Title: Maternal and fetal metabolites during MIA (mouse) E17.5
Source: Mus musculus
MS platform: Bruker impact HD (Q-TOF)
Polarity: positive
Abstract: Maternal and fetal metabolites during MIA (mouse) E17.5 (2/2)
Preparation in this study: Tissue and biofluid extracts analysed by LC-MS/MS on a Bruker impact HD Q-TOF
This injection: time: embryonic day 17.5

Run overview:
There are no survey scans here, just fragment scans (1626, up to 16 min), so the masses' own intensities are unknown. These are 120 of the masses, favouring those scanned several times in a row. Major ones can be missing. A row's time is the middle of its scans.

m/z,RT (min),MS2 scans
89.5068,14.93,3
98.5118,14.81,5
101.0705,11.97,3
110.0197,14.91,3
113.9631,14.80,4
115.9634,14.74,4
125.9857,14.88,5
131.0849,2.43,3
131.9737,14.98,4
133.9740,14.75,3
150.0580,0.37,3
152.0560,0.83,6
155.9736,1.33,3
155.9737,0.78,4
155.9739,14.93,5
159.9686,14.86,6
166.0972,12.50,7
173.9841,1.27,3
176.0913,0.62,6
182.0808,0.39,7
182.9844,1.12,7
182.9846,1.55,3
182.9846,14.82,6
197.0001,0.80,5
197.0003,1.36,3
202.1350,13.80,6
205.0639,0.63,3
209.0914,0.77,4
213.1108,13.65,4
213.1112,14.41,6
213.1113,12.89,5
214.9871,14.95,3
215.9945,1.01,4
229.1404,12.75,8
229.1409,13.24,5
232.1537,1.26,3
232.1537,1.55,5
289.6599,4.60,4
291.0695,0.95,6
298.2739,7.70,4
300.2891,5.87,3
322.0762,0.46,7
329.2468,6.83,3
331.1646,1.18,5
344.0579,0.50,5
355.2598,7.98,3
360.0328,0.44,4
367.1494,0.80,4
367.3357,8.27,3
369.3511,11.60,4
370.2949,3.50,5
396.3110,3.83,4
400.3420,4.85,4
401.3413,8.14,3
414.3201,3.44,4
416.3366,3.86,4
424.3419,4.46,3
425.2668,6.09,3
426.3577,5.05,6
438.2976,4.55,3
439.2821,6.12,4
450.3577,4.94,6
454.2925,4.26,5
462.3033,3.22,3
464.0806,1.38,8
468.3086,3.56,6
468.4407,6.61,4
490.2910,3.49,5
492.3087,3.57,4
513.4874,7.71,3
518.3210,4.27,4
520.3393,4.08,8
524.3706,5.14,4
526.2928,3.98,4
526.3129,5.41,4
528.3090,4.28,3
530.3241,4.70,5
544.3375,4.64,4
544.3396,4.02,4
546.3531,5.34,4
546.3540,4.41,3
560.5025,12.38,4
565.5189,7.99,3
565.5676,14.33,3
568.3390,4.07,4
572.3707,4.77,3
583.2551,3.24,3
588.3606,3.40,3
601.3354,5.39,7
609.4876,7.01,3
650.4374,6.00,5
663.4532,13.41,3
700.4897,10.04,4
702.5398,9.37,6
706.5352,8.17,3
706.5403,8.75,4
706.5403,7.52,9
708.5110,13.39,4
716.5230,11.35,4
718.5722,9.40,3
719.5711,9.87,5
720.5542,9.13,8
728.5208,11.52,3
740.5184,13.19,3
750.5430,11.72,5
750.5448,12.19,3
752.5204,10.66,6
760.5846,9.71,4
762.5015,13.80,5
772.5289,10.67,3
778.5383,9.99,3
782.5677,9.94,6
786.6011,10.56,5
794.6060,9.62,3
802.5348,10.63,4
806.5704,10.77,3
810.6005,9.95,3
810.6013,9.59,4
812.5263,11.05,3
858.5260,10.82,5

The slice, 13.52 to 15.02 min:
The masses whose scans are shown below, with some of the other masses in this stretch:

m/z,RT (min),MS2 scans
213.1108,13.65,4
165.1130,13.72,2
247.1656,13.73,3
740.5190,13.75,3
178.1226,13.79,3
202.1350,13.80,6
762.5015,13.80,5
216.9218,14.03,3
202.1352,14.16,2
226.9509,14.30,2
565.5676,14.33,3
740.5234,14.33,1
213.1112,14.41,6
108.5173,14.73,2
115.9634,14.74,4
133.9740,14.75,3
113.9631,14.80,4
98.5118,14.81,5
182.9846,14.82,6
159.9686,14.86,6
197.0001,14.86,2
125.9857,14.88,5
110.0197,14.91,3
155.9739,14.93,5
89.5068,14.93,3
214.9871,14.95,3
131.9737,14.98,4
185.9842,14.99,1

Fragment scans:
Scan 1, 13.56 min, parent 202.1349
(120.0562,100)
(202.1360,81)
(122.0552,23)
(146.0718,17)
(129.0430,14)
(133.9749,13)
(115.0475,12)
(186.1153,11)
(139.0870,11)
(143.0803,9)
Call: Neutral losses: C4H8 to 146.0718.

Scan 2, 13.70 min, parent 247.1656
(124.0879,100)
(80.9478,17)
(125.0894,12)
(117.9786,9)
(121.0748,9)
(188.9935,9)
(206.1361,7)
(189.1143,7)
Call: Best ion formula, uncertain: C12H19N6+. This scan alone may not settle the call.

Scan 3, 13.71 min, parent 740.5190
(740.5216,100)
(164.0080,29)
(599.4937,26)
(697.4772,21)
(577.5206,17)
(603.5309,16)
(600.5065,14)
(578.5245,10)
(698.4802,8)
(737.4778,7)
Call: Ion C39H76NNaO8P+, likely [M+Na]+ of C39H76NO8P; structure open. Class: Glycerophospholipids.
Assigned peaks: 164.0080 C2H8NNaO4P+; 577.5206 C37H69O4+; 600.5065 C33H72NNaO4P+; 603.5309 C37H72NaO4+; 697.4772 C37H71NaO8P+ loss of C2H5N; 740.5216 precursor

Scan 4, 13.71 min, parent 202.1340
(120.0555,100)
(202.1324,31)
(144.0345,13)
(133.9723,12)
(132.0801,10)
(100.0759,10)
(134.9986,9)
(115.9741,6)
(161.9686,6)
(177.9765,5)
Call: Low-mass fragments fit 132.0801 C9H10N+. Candidate ion formulas, none certain: C12H16N3+, score 0.37.

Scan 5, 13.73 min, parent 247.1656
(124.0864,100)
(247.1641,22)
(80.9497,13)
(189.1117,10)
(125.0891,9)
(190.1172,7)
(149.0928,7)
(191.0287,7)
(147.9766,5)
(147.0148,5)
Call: Best ion formula, uncertain: C12H19N6+. This scan alone may not settle the call.
Assigned peaks: 124.0864 C6H10N3+; 247.1641 precursor

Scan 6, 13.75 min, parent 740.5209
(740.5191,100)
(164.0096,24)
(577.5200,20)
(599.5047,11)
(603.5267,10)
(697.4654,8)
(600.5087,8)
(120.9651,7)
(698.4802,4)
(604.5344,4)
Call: Best ion formula, uncertain: C39H76NNaO8P+.
Assigned peaks: 577.5200 C37H69O4+; 740.5191 precursor

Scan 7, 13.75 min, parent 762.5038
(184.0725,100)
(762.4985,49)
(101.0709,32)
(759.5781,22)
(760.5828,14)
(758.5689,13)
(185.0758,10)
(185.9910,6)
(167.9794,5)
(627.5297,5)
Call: Elutes with scan 3, and the two masses fit one molecule, C39H76NO8P, as [M+Na]+ there and [M+2Na-H]+ here. From this scan alone: Precursor ion composition C43H73NO8P+; no structure assigned.
Assigned peaks: 184.0725 C5H15NO4P+; 627.5297 C41H71O4+; 762.4985 precursor

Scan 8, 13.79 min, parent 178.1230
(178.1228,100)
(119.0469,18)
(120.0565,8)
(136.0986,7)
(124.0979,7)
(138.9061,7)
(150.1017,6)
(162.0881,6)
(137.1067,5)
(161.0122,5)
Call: The ion is C11H16NO+. This scan alone may not settle the call.

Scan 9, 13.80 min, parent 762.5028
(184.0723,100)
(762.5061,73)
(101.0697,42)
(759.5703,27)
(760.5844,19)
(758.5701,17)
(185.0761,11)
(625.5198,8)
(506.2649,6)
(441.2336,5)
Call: Elutes with scan 3, and the two masses fit one molecule, C39H76NO8P, as [M+Na]+ there and [M+2Na-H]+ here. Without that clue: Precursor ion composition C43H73NO8P+; no structure assigned.
Assigned peaks: 184.0723 C5H15NO4P+; 506.2649 C27H41NO6P+; 625.5198 C41H69O4+; 762.5061 precursor

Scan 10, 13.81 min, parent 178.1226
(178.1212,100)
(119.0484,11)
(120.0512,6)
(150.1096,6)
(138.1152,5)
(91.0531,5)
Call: The ion is C11H16NO+.

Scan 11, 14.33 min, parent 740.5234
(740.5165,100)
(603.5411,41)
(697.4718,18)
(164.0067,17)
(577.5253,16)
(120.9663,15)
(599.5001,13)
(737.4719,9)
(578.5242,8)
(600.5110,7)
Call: phosphatidylethanolamine; PE 36:4; C41H74NO8P; [M+H]+. Only the total of carbons and double bonds is known.
Assigned peaks: 599.5001 C39H67O4+; 600.5110 C35H71NO4P+; 740.5165 precursor

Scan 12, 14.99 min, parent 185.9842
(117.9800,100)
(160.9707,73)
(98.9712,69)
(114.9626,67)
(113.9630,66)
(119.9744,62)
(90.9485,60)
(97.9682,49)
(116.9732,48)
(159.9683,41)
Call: Likely inorganic or metal-containing ion.

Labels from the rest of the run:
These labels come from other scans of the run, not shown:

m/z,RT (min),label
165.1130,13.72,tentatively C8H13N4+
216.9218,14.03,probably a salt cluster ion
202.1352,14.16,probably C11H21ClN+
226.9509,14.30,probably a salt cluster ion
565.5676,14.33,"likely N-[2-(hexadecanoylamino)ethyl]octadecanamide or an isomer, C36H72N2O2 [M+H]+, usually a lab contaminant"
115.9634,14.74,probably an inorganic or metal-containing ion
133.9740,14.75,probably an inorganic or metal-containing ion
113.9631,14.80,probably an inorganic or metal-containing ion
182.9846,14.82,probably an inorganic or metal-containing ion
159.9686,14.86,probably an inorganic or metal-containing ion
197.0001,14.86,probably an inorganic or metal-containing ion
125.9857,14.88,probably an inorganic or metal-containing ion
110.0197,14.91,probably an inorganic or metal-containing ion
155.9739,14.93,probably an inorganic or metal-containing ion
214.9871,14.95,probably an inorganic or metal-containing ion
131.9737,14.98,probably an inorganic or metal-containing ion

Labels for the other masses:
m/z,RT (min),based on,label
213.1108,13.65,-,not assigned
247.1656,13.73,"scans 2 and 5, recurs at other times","tentatively C12H19N6+ (perhaps background, or a peak's tail)"
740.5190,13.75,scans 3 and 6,probably C39H76NO8P [M+Na]+
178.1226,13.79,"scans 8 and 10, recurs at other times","probably C11H16NO+ (perhaps background, or a peak's tail)"
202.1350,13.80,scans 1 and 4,not assigned
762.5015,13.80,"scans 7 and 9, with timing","C43H73NO8P+, though it may just be [M+2Na-H]+ of the molecule that gives 740.5190 (C39H76NO8P)"
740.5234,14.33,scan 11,"PE 36:4, C41H74NO8P [M+H]+"
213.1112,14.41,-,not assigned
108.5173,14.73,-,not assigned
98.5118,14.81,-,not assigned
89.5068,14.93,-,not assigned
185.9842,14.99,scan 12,probably an inorganic or metal-containing ion